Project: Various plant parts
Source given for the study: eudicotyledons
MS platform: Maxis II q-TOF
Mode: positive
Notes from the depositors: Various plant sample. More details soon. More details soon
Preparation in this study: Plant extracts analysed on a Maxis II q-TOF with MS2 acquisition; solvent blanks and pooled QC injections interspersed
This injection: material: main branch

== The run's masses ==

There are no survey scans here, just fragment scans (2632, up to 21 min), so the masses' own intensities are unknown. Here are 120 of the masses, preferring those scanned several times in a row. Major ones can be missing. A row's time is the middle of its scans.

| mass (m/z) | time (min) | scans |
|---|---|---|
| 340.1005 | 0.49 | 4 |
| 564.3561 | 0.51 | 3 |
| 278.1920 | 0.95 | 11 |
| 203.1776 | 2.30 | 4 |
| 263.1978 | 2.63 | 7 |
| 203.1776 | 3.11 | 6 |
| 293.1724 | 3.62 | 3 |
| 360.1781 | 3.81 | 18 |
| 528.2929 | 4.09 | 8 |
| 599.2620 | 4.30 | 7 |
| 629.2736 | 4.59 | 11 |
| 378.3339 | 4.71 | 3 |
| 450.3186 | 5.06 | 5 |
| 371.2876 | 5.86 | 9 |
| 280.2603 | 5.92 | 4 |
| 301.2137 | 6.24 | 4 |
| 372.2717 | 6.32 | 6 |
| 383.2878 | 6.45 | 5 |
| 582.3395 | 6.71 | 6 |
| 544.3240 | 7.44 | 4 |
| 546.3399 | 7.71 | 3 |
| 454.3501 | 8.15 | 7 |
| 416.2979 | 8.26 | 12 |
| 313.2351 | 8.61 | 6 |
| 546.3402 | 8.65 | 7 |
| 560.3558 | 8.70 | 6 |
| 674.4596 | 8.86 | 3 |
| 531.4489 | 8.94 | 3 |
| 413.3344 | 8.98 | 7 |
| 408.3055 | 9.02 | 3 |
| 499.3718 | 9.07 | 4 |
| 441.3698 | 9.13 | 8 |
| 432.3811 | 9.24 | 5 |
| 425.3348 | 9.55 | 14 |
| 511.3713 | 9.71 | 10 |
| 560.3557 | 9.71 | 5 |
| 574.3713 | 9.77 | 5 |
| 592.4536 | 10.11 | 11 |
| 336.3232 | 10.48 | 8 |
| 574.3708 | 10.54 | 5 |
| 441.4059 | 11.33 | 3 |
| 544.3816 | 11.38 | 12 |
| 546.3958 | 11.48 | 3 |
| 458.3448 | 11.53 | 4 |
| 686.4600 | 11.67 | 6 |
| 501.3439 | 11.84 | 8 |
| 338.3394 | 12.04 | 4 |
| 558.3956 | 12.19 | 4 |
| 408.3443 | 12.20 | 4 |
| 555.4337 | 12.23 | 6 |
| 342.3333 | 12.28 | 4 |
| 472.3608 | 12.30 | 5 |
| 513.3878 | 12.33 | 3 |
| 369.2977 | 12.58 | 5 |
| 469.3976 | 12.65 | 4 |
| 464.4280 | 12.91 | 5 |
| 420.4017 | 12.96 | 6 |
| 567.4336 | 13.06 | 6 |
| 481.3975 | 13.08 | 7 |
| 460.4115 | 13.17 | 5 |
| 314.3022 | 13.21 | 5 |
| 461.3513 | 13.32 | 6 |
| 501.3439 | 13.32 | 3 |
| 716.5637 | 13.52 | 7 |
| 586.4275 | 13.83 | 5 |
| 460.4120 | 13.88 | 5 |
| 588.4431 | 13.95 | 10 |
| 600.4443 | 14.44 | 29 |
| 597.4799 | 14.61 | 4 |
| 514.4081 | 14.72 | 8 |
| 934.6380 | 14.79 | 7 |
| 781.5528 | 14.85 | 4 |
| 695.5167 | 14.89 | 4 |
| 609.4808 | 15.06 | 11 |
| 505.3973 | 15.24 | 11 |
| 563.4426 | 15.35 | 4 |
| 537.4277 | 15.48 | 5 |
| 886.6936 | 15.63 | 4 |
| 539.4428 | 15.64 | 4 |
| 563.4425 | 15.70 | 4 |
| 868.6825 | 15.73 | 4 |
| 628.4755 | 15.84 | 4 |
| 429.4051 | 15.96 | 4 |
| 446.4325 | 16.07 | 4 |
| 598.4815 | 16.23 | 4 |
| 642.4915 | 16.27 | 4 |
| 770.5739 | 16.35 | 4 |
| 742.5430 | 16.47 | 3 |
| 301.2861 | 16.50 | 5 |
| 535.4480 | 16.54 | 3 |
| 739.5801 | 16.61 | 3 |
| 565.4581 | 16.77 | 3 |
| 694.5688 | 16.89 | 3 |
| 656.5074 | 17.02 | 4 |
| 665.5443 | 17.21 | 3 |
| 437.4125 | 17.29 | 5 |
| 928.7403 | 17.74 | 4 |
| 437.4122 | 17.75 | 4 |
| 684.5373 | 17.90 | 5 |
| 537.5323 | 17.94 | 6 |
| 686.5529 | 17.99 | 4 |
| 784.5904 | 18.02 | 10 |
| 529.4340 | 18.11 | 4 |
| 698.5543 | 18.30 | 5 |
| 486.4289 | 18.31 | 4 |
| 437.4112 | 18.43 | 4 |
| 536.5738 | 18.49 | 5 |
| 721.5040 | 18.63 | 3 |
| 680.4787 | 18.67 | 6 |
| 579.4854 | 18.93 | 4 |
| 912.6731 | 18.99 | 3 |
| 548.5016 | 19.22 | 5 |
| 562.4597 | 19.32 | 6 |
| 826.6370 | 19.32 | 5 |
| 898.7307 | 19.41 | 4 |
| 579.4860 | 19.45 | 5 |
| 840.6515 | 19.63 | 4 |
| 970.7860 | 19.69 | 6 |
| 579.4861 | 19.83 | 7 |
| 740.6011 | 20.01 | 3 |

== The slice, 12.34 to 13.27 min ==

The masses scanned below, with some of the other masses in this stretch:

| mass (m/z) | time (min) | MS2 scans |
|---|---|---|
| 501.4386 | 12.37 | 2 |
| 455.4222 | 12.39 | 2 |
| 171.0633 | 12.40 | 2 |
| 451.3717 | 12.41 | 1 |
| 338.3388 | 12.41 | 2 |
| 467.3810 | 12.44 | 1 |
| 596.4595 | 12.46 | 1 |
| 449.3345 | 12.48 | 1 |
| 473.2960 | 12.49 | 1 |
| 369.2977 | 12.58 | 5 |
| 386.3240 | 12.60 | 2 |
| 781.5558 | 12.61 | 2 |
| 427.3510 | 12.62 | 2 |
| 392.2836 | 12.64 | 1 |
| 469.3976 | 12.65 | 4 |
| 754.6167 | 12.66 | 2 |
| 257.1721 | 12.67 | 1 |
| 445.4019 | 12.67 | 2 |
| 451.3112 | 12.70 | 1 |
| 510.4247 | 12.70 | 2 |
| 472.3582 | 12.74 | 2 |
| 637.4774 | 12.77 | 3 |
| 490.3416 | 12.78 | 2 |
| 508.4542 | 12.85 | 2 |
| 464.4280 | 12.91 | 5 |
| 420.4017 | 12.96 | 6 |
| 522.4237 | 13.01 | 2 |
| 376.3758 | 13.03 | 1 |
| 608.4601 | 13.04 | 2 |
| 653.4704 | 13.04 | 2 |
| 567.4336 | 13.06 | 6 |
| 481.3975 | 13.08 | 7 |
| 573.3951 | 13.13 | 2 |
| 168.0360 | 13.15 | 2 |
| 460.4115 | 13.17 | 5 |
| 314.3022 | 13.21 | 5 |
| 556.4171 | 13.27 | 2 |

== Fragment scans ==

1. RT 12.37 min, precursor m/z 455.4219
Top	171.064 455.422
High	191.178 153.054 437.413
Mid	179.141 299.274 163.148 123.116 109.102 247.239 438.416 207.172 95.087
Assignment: Best ion formula, uncertain: C32H55O+.
Assigned peaks: 95.087 C7H11+; 109.102 C8H13+; 123.116 C9H15+; 163.148 C12H19+; 179.141 C12H19O+; 191.178 C14H23+; 207.172 C14H23O+; 247.239 C18H31+; 299.274 C22H35+ (loss of C10H20O); 437.413 C32H53+ (loss of H2O); 455.422 C32H55O+ precursor

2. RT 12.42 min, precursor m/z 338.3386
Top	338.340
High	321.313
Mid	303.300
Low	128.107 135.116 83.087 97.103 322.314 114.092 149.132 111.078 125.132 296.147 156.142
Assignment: Tentatively the lipid FA 22:1 amide (C22H43NO, [M+H]+).
Assigned peaks: 83.087 C6H11+; 97.103 C7H13+; 111.078 C7H11O+; 114.092 C6H12NO+; 125.132 C9H17+; 128.107 C7H14NO+; 135.116 C10H15+; 149.132 C11H17+; 321.313 C22H41O+ (loss of NH3); 322.314 C21H40NO+ (loss of CH4); 338.340 C22H44NO+ precursor

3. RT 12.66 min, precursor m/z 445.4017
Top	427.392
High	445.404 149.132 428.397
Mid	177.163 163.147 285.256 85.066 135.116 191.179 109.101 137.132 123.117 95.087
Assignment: Best ion formula, uncertain: C30H53O2+.
Assigned peaks: 85.066 C5H9O+; 95.087 C7H11+; 109.101 C8H13+; 123.117 C9H15+; 135.116 C10H15+; 137.132 C10H17+; 149.132 C11H17+; 163.147 C12H19+; 177.163 C13H21+; 191.179 C14H23+; 285.256 C21H33+ (loss of C9H20O2); 427.392 C30H51O+ (loss of H2O); 445.404 C30H53O2+ precursor

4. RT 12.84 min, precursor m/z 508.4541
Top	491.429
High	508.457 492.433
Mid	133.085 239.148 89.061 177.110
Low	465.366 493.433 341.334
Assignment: C28H62NO6+; most likely C28H58O6 as [M+NH4]+. No structure assigned. Likely class: Organooxygen compounds.
Chance of each structure for C28H58O6 [M+NH4]+: 0.44 2-[2-[2-[2-(2-octadecoxyethoxy)ethoxy]ethoxy]ethoxy]ethanol, CCCCCCCCCCCCCCCCCCOCCOCCOCCOCCOCCO; 0.56 not listed
Assigned peaks: 239.148 C10H23O6+; 491.429 C28H59O6+ (loss of NH3); 508.457 C28H62NO6+ precursor

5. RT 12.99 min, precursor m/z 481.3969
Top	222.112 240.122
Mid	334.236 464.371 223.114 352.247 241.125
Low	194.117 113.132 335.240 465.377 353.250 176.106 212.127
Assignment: C28H53N2O4+; most likely C28H49NO4 as [M+NH4]+. No structure assigned. Likely class: Fatty Acyls.
Assigned peaks: 113.132 C8H17+; 194.117 C11H16NO2+; 222.112 C12H16NO3+; 240.122 C12H18NO4+; 352.247 C20H34NO4+ (loss of C8H19N); 464.371 C28H50NO4+ (loss of NH3)

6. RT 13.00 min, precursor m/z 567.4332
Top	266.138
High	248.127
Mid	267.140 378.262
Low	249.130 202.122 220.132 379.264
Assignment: C32H59N2O6+; most likely C32H55NO6 as [M+NH4]+. No structure assigned.
Assigned peaks: 202.122 C13H16NO+; 220.132 C13H18NO2+; 248.127 C14H18NO3+; 266.138 C14H20NO4+; 378.262 C22H36NO4+ (loss of C10H23NO2)

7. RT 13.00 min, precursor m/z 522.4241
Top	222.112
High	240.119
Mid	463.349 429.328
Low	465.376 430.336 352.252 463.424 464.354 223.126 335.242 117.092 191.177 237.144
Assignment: Best ion formula, uncertain: C30H56N3O4+. This ion alone may not settle the call.
Assigned peaks: 117.092 C6H13O2+; 222.112 C12H16NO3+; 430.336 C27H44NO3+; 463.349 C27H47N2O4+ (loss of C3H9N); 463.424 C29H55N2O2+ (loss of CHNO2)

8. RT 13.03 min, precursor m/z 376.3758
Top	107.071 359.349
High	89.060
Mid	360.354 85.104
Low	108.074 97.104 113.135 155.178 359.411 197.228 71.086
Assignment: C22H50NO3+; most likely C22H46O3 as [M+NH4]+. No structure assigned.
Chance of each structure for C22H46O3 [M+NH4]+: 0.43 2-(2-octadecoxyethoxy)ethanol, CCCCCCCCCCCCCCCCCCOCCOCCO; 0.03 2-[2-(16-methylheptadecoxy)ethoxy]ethanol, CC(C)CCCCCCCCCCCCCCCOCCOCCO; 0.54 not listed
Assigned peaks: 107.071 C4H11O3+; 359.349 C22H47O3+ (loss of NH3)

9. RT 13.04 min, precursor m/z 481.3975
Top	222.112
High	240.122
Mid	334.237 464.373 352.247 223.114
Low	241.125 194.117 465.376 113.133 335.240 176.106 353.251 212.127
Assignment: C28H53N2O4+; most likely C28H49NO4 as [M+NH4]+. No structure assigned. Likely class: Fatty Acyls.
Assigned peaks: 113.133 C8H17+; 176.106 C11H14NO+; 194.117 C11H16NO2+; 222.112 C12H16NO3+; 240.122 C12H18NO4+; 352.247 C20H34NO4+ (loss of C8H19N); 464.373 C28H50NO4+ (loss of NH3)

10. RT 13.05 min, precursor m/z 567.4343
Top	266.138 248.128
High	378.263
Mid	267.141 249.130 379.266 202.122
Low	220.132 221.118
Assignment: C32H59N2O6+; most likely C32H55NO6 as [M+NH4]+. No structure assigned.
Assigned peaks: 202.122 C13H16NO+; 220.132 C13H18NO2+; 248.128 C14H18NO3+; 266.138 C14H20NO4+; 378.263 C22H36NO4+ (loss of C10H23NO2)

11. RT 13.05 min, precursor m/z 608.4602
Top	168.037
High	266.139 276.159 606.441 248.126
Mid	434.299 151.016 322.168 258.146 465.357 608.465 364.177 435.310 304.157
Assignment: Best ion formula, uncertain: C34H62N3O6+. This ion alone may not settle the call.
Assigned peaks: 266.139 C14H20NO4+; 276.159 C16H22NO3+; 434.299 C24H40N3O4+ (loss of C10H22O2); 435.310 C26H43O5+ (loss of C8H19N3O); 465.357 C28H49O5+ (loss of C6H13N3O); 608.465 C34H62N3O6+ precursor

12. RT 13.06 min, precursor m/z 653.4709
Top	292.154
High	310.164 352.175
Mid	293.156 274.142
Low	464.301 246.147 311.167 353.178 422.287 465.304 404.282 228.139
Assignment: C36H65N2O8+; most likely C36H61NO8 as [M+NH4]+. No structure assigned.
Assigned peaks: 246.147 C15H20NO2+; 274.142 C16H20NO3+; 292.154 C16H22NO4+; 310.164 C16H24NO5+; 352.175 C18H26NO6+; 422.287 C24H40NO5+; 464.301 C26H42NO6+ (loss of C10H23NO2)

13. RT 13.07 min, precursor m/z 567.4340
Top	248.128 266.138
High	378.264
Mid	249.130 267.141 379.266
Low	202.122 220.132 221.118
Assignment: C32H59N2O6+; most likely C32H55NO6 as [M+NH4]+. No structure assigned.
Assigned peaks: 202.122 C13H16NO+; 220.132 C13H18NO2+; 248.128 C14H18NO3+; 266.138 C14H20NO4+; 378.264 C22H36NO4+ (loss of C10H23NO2)

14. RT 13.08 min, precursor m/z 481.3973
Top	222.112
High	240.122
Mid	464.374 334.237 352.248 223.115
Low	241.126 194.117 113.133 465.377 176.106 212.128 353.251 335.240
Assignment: C28H53N2O4+; most likely C28H49NO4 as [M+NH4]+. No structure assigned. Likely class: Fatty Acyls.
Assigned peaks: 113.133 C8H17+; 176.106 C11H14NO+; 194.117 C11H16NO2+; 212.128 C11H18NO3+; 222.112 C12H16NO3+; 240.122 C12H18NO4+; 352.248 C20H34NO4+ (loss of C8H19N); 464.374 C28H50NO4+ (loss of NH3)

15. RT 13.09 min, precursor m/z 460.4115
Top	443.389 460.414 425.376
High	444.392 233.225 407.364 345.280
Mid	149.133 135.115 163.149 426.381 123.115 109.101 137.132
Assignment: C30H54NO2+; most likely C30H50O2 as [M+NH4]+. No structure assigned.
Assigned peaks: 109.101 C8H13+; 123.115 C9H15+; 135.115 C10H15+; 137.132 C10H17+; 149.133 C11H17+; 163.149 C12H19+; 233.225 C17H29+; 345.280 C23H37O2+ (loss of C7H17N); 407.364 C30H47+ (loss of 2 H2O + NH3); 425.376 C30H49O+ (loss of H2O + NH3); 443.389 C30H51O2+ (loss of NH3); 460.414 C30H54NO2+ precursor

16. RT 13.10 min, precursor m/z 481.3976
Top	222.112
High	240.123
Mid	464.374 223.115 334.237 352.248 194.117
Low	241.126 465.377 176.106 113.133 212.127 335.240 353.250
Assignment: C28H53N2O4+; most likely C28H49NO4 as [M+NH4]+. No structure assigned. Likely class: Fatty Acyls.
Assigned peaks: 113.133 C8H17+; 176.106 C11H14NO+; 194.117 C11H16NO2+; 222.112 C12H16NO3+; 240.123 C12H18NO4+; 352.248 C20H34NO4+ (loss of C8H19N); 464.374 C28H50NO4+ (loss of NH3)

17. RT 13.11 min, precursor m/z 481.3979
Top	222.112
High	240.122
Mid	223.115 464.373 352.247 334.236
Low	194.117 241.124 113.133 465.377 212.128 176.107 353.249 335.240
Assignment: C28H53N2O4+; most likely C28H49NO4 as [M+NH4]+. No structure assigned. Likely class: Fatty Acyls.
Assigned peaks: 113.133 C8H17+; 194.117 C11H16NO2+; 212.128 C11H18NO3+; 222.112 C12H16NO3+; 240.122 C12H18NO4+; 352.247 C20H34NO4+ (loss of C8H19N); 464.373 C28H50NO4+ (loss of NH3)

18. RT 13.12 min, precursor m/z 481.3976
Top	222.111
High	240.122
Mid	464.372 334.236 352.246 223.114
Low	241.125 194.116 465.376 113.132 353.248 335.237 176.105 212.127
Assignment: C28H53N2O4+; most likely C28H49NO4 as [M+NH4]+. No structure assigned. Likely class: Fatty Acyls.
Assigned peaks: 113.132 C8H17+; 194.116 C11H16NO2+; 222.111 C12H16NO3+; 240.122 C12H18NO4+; 352.246 C20H34NO4+ (loss of C8H19N); 464.372 C28H50NO4+ (loss of NH3)

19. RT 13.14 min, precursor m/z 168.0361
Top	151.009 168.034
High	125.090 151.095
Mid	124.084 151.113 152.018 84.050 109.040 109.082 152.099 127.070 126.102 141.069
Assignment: Neutral losses: NH3 to 151.009.

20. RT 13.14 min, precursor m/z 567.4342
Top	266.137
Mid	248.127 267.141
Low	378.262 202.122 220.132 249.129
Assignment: C32H59N2O6+; most likely C32H55NO6 as [M+NH4]+. No structure assigned.
Assigned peaks: 202.122 C13H16NO+; 220.132 C13H18NO2+; 248.127 C14H18NO3+; 266.137 C14H20NO4+; 378.262 C22H36NO4+ (loss of C10H23NO2)

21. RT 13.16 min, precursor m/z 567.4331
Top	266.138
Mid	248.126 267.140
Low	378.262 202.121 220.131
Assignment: C32H59N2O6+; most likely C32H55NO6 as [M+NH4]+. No structure assigned.
Assigned peaks: 202.121 C13H16NO+; 248.126 C14H18NO3+; 266.138 C14H20NO4+; 378.262 C22H36NO4+ (loss of C10H23NO2)

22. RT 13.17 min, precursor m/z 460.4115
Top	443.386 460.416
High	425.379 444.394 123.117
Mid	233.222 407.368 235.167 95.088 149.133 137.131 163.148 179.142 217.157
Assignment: C30H54NO2+; most likely C30H50O2 as [M+NH4]+. No structure assigned.
Assigned peaks: 123.117 C9H15+; 137.131 C10H17+; 149.133 C11H17+; 163.148 C12H19+; 179.142 C12H19O+; 217.157 C15H21O+; 235.167 C15H23O2+; 407.368 C30H47+ (loss of 2 H2O + NH3); 425.379 C30H49O+ (loss of H2O + NH3); 443.386 C30H51O2+ (loss of NH3); 460.416 C30H54NO2+ precursor

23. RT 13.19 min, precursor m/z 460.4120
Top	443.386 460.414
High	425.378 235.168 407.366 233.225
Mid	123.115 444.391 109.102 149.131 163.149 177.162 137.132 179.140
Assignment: C30H54NO2+; most likely C30H50O2 as [M+NH4]+. No structure assigned.
Assigned peaks: 109.102 C8H13+; 123.115 C9H15+; 137.132 C10H17+; 149.131 C11H17+; 163.149 C12H19+; 177.162 C13H21+; 233.225 C17H29+; 235.168 C15H23O2+; 407.366 C30H47+ (loss of 2 H2O + NH3); 425.378 C30H49O+ (loss of H2O + NH3); 443.386 C30H51O2+ (loss of NH3); 460.414 C30H54NO2+ precursor

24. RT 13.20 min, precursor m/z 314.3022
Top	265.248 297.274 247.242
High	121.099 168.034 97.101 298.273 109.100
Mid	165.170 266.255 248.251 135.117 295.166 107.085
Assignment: Best ion formula, uncertain: C19H40NO2+. A better scan would help confirm this.

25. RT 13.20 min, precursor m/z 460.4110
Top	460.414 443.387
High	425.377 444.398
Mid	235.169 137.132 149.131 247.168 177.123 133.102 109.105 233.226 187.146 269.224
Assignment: C30H54NO2+; most likely C30H50O2 as [M+NH4]+. No structure assigned.
Assigned peaks: 133.102 C10H13+; 137.132 C10H17+; 149.131 C11H17+; 187.146 C14H19+; 233.226 C17H29+; 235.169 C15H23O2+; 247.168 C16H23O2+; 425.377 C30H49O+ (loss of H2O + NH3); 443.387 C30H51O2+ (loss of NH3); 460.414 C30H54NO2+ precursor

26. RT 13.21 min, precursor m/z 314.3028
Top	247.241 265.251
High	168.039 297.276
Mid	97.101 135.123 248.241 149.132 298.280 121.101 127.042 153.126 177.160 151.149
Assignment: Tentatively the lipid FA 18:1 methyl ester (C19H36O2, [M+NH4]+).
Assigned peaks: 97.101 C7H13+; 121.101 C9H13+; 149.132 C11H17+; 151.149 C11H19+; 153.126 C10H17O+; 247.241 C18H31+; 265.251 C18H33O+; 297.276 C19H37O2+ (loss of NH3)

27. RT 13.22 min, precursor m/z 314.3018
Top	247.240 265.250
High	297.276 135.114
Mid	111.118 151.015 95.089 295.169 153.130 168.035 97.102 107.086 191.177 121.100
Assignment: Best ion formula, uncertain: C19H40NO2+. A better scan would help confirm this.

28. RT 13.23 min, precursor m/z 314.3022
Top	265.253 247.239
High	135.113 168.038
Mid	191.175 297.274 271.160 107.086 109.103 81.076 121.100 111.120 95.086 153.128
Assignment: Tentatively the lipid FA 18:1 methyl ester (C19H36O2, [M+NH4]+).

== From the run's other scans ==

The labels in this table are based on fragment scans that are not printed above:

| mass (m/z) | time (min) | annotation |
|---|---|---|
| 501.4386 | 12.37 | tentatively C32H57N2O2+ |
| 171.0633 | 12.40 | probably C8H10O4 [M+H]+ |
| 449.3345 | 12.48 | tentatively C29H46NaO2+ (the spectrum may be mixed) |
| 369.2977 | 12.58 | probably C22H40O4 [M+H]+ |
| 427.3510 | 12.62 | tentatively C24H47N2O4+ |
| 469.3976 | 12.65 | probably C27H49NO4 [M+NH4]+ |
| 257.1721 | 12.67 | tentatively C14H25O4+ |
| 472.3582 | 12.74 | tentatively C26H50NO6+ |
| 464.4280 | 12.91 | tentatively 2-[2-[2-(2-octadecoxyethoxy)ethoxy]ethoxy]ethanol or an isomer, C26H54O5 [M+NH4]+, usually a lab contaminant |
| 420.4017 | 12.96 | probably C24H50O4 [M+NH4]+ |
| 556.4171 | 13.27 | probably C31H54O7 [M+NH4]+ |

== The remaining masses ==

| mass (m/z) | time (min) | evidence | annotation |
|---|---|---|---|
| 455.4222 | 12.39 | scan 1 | tentatively C32H55O+ |
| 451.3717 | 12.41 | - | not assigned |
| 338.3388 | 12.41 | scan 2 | tentatively FA 22:1 amide, C22H43NO [M+H]+, usually a lab contaminant |
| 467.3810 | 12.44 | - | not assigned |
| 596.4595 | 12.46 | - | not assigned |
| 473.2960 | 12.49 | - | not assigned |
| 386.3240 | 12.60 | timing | probably [M+NH4]+ of the molecule that gives 369.2977 (C22H40O4) |
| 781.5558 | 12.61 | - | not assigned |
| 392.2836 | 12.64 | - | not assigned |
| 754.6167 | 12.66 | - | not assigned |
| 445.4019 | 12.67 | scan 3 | tentatively C30H53O2+ |
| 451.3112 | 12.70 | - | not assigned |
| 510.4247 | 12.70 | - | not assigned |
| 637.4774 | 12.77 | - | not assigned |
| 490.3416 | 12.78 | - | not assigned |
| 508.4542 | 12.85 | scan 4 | probably C28H58O6 [M+NH4]+ |
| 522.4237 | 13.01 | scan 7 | tentatively C30H56N3O4+ |
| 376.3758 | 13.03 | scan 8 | probably C22H46O3 [M+NH4]+ |
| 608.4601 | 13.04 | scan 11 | tentatively C34H62N3O6+ |
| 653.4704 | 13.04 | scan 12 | probably C36H61NO8 [M+NH4]+ |
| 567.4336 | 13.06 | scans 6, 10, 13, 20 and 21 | probably C32H55NO6 [M+NH4]+ |
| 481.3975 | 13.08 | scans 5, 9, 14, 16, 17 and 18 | probably C28H49NO4 [M+NH4]+ |
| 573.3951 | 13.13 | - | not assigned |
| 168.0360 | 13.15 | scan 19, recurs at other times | not assigned (perhaps background, or a peak's tail) |
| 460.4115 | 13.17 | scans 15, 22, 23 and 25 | probably C30H50O2 [M+NH4]+ |
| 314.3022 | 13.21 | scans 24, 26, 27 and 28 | tentatively FA 18:1 methyl ester, C19H36O2 [M+NH4]+ |

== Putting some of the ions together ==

- At 12.58 min, 2 masses probably come from one molecule, C22H40O4: 369.2977 [M+H]+ and 386.3240 [M+NH4]+.